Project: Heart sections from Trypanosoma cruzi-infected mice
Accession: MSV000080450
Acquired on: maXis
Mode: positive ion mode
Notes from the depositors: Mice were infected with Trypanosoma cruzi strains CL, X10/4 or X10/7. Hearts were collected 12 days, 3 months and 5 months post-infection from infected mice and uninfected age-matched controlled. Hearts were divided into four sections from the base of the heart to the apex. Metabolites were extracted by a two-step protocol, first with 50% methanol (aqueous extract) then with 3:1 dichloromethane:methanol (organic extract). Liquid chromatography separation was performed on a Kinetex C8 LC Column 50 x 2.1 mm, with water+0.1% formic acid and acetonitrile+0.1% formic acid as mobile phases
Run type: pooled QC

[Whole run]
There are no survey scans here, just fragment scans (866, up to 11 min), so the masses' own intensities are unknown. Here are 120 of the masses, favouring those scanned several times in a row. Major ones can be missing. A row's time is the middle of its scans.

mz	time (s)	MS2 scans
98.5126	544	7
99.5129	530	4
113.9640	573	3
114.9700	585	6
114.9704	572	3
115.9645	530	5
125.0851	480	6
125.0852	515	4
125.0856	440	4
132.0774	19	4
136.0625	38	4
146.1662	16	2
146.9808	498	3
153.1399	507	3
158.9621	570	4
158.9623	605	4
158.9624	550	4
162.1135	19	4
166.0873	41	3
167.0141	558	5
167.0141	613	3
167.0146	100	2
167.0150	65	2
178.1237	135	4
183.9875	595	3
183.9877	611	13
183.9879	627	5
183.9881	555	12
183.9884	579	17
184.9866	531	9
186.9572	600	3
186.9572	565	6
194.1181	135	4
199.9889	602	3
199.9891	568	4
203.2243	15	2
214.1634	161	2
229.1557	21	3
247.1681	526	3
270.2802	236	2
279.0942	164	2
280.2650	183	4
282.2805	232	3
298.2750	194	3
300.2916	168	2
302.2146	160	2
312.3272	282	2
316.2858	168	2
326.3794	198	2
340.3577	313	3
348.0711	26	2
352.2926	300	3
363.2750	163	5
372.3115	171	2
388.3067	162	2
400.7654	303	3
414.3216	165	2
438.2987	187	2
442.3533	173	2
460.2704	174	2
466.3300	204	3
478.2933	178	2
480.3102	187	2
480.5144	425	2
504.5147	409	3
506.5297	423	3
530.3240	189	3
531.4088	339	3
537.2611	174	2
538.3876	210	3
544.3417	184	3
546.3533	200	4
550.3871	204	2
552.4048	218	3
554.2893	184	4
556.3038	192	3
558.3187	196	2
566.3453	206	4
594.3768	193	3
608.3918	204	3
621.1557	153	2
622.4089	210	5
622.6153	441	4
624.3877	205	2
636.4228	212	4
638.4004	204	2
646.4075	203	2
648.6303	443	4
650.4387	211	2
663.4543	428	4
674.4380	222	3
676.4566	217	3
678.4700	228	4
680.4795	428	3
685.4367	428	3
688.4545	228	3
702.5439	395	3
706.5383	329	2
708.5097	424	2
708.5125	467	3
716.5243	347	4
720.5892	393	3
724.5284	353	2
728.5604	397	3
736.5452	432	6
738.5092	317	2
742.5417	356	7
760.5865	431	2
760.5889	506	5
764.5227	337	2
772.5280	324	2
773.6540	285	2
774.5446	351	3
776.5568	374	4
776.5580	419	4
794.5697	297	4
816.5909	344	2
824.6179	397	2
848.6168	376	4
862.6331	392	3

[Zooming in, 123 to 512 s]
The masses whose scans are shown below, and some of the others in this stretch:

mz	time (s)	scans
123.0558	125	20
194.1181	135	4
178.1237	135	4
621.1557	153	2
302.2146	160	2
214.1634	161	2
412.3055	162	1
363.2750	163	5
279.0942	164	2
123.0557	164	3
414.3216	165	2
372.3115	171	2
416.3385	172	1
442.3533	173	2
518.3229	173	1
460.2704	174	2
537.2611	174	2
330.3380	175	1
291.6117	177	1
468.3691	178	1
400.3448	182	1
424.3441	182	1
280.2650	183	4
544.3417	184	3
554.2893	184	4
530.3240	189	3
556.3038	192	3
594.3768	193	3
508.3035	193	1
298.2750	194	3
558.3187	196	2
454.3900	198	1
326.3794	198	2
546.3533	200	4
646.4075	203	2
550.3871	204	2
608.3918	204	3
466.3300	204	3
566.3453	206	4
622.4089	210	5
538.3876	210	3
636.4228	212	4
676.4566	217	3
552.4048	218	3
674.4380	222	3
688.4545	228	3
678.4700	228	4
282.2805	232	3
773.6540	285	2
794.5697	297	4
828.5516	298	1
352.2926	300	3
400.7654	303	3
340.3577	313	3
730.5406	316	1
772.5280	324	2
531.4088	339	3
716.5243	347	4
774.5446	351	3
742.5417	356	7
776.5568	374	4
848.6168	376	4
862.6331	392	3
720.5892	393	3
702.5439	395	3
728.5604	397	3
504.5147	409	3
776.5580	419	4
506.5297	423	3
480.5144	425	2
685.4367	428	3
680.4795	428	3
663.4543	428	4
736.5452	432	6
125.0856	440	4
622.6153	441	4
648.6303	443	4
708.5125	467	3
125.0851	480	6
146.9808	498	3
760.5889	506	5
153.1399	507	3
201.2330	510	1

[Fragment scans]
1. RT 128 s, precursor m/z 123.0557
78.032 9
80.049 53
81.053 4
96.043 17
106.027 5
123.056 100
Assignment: Best ion formula, uncertain: C6H7N2O+. The call may need more than this one scan. Confidence 0.69.
Ranked candidates for C6H6N2O [M+H]+: Nicotinamide, NC(=O)c1cccnc1: 0.20; Isonicotinamide, NC(=O)c1ccncc1: 0.05; not listed: 0.75
Assigned peaks: m/z 80.049 C5H6N+; m/z 123.056 C6H7N2O+ precursor

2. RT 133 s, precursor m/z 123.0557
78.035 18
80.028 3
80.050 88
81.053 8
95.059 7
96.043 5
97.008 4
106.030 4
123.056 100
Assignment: [M+H]+ of C6H6N2O, probably Nicotinamide, NC(=O)c1cccnc1. Confidence 0.89. Class: Pyridines and derivatives.
Ranked candidates for C6H6N2O [M+H]+: Nicotinamide, NC(=O)c1cccnc1: 0.89; not listed: 0.11
Assigned peaks: m/z 78.035 C5H4N+; m/z 80.050 C5H6N+; m/z 106.030 C6H4NO+; m/z 123.056 C6H7N2O+ precursor

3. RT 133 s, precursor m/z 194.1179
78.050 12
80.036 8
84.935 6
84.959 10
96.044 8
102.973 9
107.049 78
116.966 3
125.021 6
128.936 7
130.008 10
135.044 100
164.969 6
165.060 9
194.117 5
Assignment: The ion is C11H16NO2+. A better scan would help confirm this. Confidence 0.98.
Assigned peaks: m/z 96.044 C5H6NO+; m/z 107.049 C7H7O+; m/z 135.044 C8H7O2+; m/z 194.117 C11H16NO2+ precursor

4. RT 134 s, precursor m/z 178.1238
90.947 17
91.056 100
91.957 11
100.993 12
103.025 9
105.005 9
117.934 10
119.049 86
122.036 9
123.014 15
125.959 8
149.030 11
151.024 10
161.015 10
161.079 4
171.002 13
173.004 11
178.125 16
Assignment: The ion is C11H16NO+. A better scan would help confirm this.

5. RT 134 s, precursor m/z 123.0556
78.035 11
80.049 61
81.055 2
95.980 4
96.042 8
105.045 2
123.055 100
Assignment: [M+H]+ of C6H6N2O, probably Nicotinamide, NC(=O)c1cccnc1. Confidence 0.90. Class: Pyridines and derivatives.
Ranked candidates for C6H6N2O [M+H]+: Nicotinamide, NC(=O)c1cccnc1: 0.90; not listed: 0.10
Assigned peaks: m/z 78.035 C5H4N+; m/z 80.049 C5H6N+; m/z 123.055 C6H7N2O+ precursor

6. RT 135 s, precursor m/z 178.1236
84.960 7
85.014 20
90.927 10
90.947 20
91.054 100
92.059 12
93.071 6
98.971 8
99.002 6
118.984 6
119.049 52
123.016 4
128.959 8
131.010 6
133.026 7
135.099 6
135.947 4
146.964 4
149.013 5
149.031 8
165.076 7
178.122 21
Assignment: The ion is C11H16NO+. A better scan would help confirm this. Confidence 0.96.
Ranked candidates for C11H16NO [M]+: (2-formylphenyl)methyl-trimethylazanium, C[N+](C)(C)Cc1ccccc1C=O: 0.34; (4-formylphenyl)methyl-trimethylazanium, C[N+](C)(C)Cc1ccc(C=O)cc1: 0.22; trimethyl-(2-oxo-1-phenylethyl)azanium, C[N+](C)(C)C(C=O)c1ccccc1: 0.05; trimethyl(phenacyl)azanium, C[N+](C)(C)CC(=O)c1ccccc1: 0.04; not listed: 0.35
Assigned peaks: m/z 91.054 C7H7+; m/z 93.071 C7H9+; m/z 119.049 C8H7O+; m/z 178.122 C11H16NO+ precursor

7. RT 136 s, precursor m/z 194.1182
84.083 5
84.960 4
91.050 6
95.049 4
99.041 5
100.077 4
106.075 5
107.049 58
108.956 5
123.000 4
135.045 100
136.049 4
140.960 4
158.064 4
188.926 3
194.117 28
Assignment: The ion is C11H16NO2+. A better scan would help confirm this. Confidence 0.97.
Assigned peaks: m/z 95.049 C6H7O+; m/z 100.077 C5H10NO+; m/z 107.049 C7H7O+; m/z 135.045 C8H7O2+; m/z 194.117 C11H16NO2+ precursor

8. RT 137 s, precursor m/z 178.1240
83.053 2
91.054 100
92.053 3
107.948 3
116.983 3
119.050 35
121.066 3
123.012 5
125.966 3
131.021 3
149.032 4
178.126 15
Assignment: Best ion formula, uncertain: C11H16NO+. A better scan would help confirm this. Confidence 0.88.
Ranked candidates for C11H16NO [M]+: (2-formylphenyl)methyl-trimethylazanium, C[N+](C)(C)Cc1ccccc1C=O: 0.31; (4-formylphenyl)methyl-trimethylazanium, C[N+](C)(C)Cc1ccc(C=O)cc1: 0.20; trimethyl-(2-oxo-1-phenylethyl)azanium, C[N+](C)(C)C(C=O)c1ccccc1: 0.04; trimethyl(phenacyl)azanium, C[N+](C)(C)CC(=O)c1ccccc1: 0.04; not listed: 0.41
Assigned peaks: m/z 91.054 C7H7+; m/z 119.050 C8H7O+

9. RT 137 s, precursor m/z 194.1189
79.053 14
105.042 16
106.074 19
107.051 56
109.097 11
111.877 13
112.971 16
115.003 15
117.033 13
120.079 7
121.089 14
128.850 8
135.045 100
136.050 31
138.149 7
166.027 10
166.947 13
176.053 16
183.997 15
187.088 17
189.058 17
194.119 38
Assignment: The ion is C11H16NO2+. A better scan would help confirm this. Much of the strong signal is not assigned to this ion.

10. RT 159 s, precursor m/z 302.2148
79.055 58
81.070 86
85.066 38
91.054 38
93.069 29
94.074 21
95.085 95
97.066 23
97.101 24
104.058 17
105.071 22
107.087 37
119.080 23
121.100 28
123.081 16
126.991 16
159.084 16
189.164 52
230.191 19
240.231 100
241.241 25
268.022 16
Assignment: Formula candidates: C16H32NO2S+, score 0.37. By mass alone: 97.101 C7H13+, 95.085 C7H11+, 91.054 C7H7+, 81.070 C6H9+, 79.055 C6H7+. Possible markers: 91.054 (benzyl or tropylium).

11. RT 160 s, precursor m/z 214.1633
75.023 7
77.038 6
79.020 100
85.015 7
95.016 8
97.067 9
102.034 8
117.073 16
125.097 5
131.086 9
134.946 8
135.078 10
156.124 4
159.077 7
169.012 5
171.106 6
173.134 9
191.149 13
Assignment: Unassigned.

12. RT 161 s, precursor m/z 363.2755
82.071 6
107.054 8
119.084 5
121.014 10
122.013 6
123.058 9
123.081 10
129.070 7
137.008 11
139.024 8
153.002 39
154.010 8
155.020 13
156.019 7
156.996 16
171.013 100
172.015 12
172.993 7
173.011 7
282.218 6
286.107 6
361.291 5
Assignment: By mass alone: 129.070 C10H9+, 123.081 C8H11O+.

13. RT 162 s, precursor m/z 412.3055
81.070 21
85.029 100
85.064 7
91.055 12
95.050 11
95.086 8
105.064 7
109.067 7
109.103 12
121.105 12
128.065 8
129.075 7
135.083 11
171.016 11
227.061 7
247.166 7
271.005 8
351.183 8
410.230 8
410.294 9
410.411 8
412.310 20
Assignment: The ion is C23H42NO5+. Confidence 0.93.
Assigned peaks: m/z 81.070 C6H9+; m/z 85.029 C4H5O2+; m/z 91.055 C7H7+; m/z 95.050 C6H7O+; m/z 95.086 C7H11+; m/z 412.310 C23H42NO5+ precursor

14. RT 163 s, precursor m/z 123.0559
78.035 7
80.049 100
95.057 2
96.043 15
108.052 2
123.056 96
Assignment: Ion C6H7N2O+, likely [M+H]+ of C6H6N2O; structure open. Confidence 0.90.
Ranked candidates for C6H6N2O [M+H]+: Nicotinamide, NC(=O)c1cccnc1: 0.16; Isonicotinamide, NC(=O)c1ccncc1: 0.09; not listed: 0.75
Assigned peaks: m/z 80.049 C5H6N+; m/z 123.056 C6H7N2O+ precursor

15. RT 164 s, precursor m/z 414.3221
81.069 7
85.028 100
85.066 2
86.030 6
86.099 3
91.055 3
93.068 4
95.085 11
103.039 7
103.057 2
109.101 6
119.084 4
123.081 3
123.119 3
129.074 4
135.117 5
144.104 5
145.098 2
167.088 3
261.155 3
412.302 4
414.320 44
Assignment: Best ion formula, uncertain: C23H44NO5+. Confidence 0.87.
Assigned peaks: m/z 85.028 C4H5O2+; m/z 95.085 C7H11+; m/z 103.039 C4H7O3+; m/z 109.101 C8H13+; m/z 135.117 C10H15+; m/z 414.320 C23H44NO5+ precursor

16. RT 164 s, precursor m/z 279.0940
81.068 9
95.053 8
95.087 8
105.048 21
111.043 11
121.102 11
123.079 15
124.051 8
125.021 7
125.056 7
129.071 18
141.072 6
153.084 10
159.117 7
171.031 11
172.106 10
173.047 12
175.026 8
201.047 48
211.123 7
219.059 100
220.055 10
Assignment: The ion is C18H16OP+. Much of the strong signal is not assigned to this ion.

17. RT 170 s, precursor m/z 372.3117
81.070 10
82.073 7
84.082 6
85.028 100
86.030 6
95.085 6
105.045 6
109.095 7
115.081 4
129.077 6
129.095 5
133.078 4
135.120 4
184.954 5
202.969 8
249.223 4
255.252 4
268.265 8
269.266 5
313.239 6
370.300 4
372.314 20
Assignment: The ion is C21H42NO4+. Confidence 0.98. Class: Fatty Acyls.
Assigned peaks: m/z 81.070 C6H9+; m/z 84.082 C5H10N+; m/z 85.028 C4H5O2+; m/z 95.085 C7H11+; m/z 268.265 C17H34NO+; m/z 313.239 C18H33O4+; m/z 372.314 C21H42NO4+ precursor

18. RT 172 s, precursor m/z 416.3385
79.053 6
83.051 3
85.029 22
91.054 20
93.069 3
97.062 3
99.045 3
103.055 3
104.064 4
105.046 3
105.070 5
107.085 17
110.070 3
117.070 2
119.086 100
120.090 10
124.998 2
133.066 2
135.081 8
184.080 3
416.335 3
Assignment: The ion is C23H46NO5+. A better scan would help confirm this. Confidence 0.96.
Assigned peaks: m/z 85.029 C4H5O2+; m/z 91.054 C7H7+; m/z 105.070 C8H9+; m/z 107.085 C8H11+; m/z 119.086 C9H11+; m/z 135.081 C9H11O+; m/z 416.335 C23H46NO5+ precursor

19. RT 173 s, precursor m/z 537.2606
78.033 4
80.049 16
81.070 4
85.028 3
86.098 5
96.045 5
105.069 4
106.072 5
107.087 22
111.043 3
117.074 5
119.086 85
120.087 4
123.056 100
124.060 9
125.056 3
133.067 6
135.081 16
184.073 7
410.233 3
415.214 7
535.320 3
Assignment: By mass alone: 135.081 C9H11O+, 119.086 C9H11+, 107.087 C8H11+, 80.049 C5H6N+.

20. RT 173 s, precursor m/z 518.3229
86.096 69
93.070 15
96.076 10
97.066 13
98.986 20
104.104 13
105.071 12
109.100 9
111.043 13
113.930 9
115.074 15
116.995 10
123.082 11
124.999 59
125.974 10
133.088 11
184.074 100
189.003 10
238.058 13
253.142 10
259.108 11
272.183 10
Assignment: A weak lead: LPC 18:3, C26H48NO7P, [M+H]+. Confidence 0.58.
Assigned peaks: m/z 86.096 C5H12N+; m/z 93.070 C7H9+; m/z 97.066 C6H9O+; m/z 105.071 C8H9+; m/z 109.100 C8H13+; m/z 111.043 C6H7O2+; m/z 115.074 C6H11O2+; m/z 253.142 C14H21O4+; m/z 259.108 C12H20O4P+

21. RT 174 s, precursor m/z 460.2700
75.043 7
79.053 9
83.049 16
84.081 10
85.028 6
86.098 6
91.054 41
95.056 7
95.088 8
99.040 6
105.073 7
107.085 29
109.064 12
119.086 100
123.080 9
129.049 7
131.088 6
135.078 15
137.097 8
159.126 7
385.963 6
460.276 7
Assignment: Best ion formula, uncertain: C26H38NO6+. Confidence 0.80.
Ranked candidates for C26H37NO6 [M+H]+: Militarinone A, CCC(C)CC(C)C=C(C)C=CC=CC(=O)c1c(O)c(C2(O)CCC(O)CC2)cn(O)c1=O: 0.14; not listed: 0.86
Assigned peaks: m/z 79.053 C6H7+; m/z 83.049 C5H7O+; m/z 84.081 C5H10N+; m/z 85.028 C4H5O2+; m/z 91.054 C7H7+; m/z 107.085 C8H11+; m/z 109.064 C7H9O+; m/z 119.086 C9H11+; m/z 123.080 C8H11O+

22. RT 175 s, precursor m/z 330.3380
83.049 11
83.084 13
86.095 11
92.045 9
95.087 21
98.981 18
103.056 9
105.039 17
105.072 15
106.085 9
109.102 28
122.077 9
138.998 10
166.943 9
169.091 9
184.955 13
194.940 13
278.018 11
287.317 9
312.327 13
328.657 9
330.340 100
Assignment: Mass differences fit H2O to 312.327. By mass alone: 109.102 C8H13+, 86.095 C5H12N+.

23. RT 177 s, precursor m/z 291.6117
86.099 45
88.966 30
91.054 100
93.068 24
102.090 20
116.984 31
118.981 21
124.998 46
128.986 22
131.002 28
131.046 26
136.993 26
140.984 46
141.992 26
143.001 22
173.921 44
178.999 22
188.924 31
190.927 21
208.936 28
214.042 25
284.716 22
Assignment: By mass alone: 91.054 C7H7+. Possible markers: 91.054 (benzyl or tropylium).

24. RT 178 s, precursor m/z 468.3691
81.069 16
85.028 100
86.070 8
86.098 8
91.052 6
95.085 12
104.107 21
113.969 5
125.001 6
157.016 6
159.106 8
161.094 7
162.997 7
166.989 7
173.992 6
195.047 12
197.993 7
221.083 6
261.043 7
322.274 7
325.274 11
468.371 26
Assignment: A weak lead: CAR 20:2;O, C27H49NO5, [M+H]+. Confidence 0.57.
Assigned peaks: m/z 81.069 C6H9+; m/z 85.028 C4H5O2+; m/z 95.085 C7H11+; m/z 104.107 C5H14NO+; m/z 322.274 C20H36NO2+; m/z 325.274 C20H37O3+; m/z 468.371 C27H50NO5+ precursor

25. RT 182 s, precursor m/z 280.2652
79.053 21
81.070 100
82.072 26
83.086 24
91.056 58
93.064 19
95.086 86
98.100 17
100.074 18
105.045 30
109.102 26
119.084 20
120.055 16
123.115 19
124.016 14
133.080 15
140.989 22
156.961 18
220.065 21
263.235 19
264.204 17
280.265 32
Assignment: Best ion formula, uncertain: C18H34NO+. A better scan would help confirm this.

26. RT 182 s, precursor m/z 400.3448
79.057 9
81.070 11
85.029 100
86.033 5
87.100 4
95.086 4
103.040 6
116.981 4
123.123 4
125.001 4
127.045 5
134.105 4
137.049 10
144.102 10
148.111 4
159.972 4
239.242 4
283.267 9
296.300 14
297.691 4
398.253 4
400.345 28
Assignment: [M+H]+ of CAR 16:0, C23H45NO4 (rule-based lipid annotation).
Assigned peaks: m/z 81.070 C6H9+; m/z 85.029 C4H5O2+; m/z 144.102 C7H14NO2+; m/z 400.345 C23H46NO4+ precursor

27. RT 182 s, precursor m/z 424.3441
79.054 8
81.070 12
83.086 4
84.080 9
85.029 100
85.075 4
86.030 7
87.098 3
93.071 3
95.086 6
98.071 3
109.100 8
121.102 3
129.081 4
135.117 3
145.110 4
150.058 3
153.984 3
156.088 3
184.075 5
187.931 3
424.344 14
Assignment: The ion is C25H46NO4+. Confidence 0.99. Class: Fatty Acyls.
Assigned peaks: m/z 79.054 C6H7+; m/z 81.070 C6H9+; m/z 84.080 C5H10N+; m/z 85.029 C4H5O2+; m/z 95.086 C7H11+; m/z 424.344 C25H46NO4+ precursor

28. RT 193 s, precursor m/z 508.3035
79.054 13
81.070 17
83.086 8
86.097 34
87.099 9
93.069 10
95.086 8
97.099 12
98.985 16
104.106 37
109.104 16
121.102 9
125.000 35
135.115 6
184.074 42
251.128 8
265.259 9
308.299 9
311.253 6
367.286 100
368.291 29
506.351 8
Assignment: The ion is C24H47NO8P+. Confidence 0.98. Class: Glycerophospholipids.
Assigned peaks: m/z 79.054 C6H7+; m/z 81.070 C6H9+; m/z 83.086 C6H11+; m/z 86.097 C5H12N+; m/z 93.069 C7H9+; m/z 95.086 C7H11+; m/z 98.985 H4O4P+; m/z 104.106 C5H14NO+; m/z 121.102 C9H13+; m/z 251.128 C14H19O4+; m/z 367.286 C22H39O4+

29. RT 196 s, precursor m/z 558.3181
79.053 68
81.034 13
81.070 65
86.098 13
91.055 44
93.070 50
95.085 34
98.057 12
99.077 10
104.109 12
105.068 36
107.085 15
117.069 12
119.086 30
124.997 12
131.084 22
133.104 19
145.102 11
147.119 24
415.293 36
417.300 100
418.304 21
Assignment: The ion is C28H49NO8P+. Confidence 0.99. Class: Glycerophospholipids.
Assigned peaks: m/z 79.053 C6H7+; m/z 81.034 C5H5O+; m/z 81.070 C6H9+; m/z 91.055 C7H7+; m/z 93.070 C7H9+; m/z 95.085 C7H11+; m/z 107.085 C8H11+; m/z 117.069 C9H9+; m/z 119.086 C9H11+; m/z 145.102 C11H13+; m/z 417.300 C26H41O4+

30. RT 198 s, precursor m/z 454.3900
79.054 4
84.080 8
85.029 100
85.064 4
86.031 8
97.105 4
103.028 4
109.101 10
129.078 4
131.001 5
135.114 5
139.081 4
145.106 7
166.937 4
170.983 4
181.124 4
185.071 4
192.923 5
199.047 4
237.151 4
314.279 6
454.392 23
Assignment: The ion is C27H52NO4+. Confidence 0.92.
Assigned peaks: m/z 79.054 C6H7+; m/z 85.029 C4H5O2+; m/z 109.101 C8H13+; m/z 454.392 C27H52NO4+ precursor

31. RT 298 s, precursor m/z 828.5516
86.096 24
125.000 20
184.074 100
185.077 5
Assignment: phosphatidylcholine; PC 40:9; C48H78NO8P; [M+H]+.
Assigned peaks: m/z 86.096 C5H12N+

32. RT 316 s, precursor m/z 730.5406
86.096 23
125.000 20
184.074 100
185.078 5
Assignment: phosphatidylcholine; PC 32:2; C40H76NO8P; [M+H]+.
Assigned peaks: m/z 86.096 C5H12N+

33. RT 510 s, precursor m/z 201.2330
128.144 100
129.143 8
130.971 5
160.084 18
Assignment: Ion C12H29N2+, likely [M+H]+ of C12H28N2; structure open. Confidence 0.96. Class: Organonitrogen compounds.
Ranked candidates for C12H28N2 [M+H]+: dodecane-1,12-diamine, NCCCCCCCCCCCCN: 0.10; not listed: 0.90
Assigned peaks: m/z 128.144 C8H18N+

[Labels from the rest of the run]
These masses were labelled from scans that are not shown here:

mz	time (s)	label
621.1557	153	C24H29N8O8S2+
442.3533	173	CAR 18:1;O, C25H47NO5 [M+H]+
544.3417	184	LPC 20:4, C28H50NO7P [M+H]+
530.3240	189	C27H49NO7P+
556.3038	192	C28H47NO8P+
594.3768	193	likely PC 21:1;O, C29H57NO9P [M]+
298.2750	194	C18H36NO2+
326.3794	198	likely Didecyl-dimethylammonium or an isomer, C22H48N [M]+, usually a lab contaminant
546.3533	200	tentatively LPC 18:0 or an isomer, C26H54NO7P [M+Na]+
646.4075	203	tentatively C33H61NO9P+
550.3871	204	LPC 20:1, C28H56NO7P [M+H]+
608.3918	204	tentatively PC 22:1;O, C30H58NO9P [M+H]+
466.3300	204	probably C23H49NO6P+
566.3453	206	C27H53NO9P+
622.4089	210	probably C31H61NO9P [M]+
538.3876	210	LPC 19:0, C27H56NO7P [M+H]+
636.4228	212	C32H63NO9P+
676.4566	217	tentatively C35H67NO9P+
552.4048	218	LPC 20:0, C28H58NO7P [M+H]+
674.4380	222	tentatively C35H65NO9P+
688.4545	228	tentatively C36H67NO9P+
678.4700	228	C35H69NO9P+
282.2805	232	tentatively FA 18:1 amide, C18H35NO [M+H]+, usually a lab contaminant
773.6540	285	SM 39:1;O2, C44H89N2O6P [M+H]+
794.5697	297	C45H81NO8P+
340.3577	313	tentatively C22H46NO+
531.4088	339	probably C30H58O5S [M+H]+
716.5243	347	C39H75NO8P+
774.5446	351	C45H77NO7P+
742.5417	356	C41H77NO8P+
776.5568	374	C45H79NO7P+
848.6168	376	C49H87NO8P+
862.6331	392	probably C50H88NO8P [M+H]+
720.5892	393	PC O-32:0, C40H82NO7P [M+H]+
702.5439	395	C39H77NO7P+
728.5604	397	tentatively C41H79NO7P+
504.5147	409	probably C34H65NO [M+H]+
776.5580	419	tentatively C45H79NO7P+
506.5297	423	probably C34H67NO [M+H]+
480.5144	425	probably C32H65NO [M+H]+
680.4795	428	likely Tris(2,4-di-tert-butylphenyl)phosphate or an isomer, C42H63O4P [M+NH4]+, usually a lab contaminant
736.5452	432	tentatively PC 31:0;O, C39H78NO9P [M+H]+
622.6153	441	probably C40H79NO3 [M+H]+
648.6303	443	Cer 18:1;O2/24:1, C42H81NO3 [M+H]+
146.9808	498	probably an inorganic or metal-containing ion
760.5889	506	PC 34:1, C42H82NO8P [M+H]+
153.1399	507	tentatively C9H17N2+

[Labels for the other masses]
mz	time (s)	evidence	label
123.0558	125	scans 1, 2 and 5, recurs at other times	likely Nicotinamide, C6H6N2O [M+H]+ (perhaps background, or a peak's tail)
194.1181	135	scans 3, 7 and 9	probably C11H16NO2+
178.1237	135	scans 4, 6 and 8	probably C11H16NO+
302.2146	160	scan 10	unknown
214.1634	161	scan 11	unknown
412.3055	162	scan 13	C23H42NO5+
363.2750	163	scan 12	unknown
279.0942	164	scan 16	probably C18H16OP+ (the spectrum may be mixed)
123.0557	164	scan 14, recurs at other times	probably C6H6N2O [M+H]+ (perhaps background, or a peak's tail)
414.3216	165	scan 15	tentatively C23H44NO5+
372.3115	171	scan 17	C21H42NO4+
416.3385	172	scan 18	probably C23H46NO5+
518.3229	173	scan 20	tentatively LPC 18:3, C26H48NO7P [M+H]+
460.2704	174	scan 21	tentatively C26H38NO6+
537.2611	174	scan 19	unknown
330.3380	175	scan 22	unknown
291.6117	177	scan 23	unknown
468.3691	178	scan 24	tentatively CAR 20:2;O, C27H49NO5 [M+H]+
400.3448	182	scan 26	CAR 16:0, C23H45NO4 [M+H]+
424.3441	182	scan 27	C25H46NO4+
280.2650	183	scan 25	tentatively C18H34NO+
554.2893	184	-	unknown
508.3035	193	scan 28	C24H47NO8P+
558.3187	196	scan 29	C28H49NO8P+
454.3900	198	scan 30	C27H52NO4+
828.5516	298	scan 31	PC 40:9, C48H78NO8P [M+H]+
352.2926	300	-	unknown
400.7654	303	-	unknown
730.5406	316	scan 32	PC 32:2, C40H76NO8P [M+H]+
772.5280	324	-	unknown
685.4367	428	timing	probably [M+Na]+ of the molecule that gives 680.4795 (likely Tris(2,4-di-tert-butylphenyl)phosphate or an isomer), usually a lab contaminant
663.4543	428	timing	probably [M+H]+ of the molecule that gives 680.4795 (likely Tris(2,4-di-tert-butylphenyl)phosphate or an isomer), usually a lab contaminant
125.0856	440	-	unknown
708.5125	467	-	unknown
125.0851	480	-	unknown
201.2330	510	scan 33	probably C12H28N2 [M+H]+

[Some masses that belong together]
- At 428 s, 3 masses probably come from one molecule, likely Tris(2,4-di-tert-butylphenyl)phosphate or an isomer (C42H63O4P), usually a lab contaminant: 680.4795 [M+NH4]+, 663.4543 [M+H]+ and 685.4367 [M+Na]+.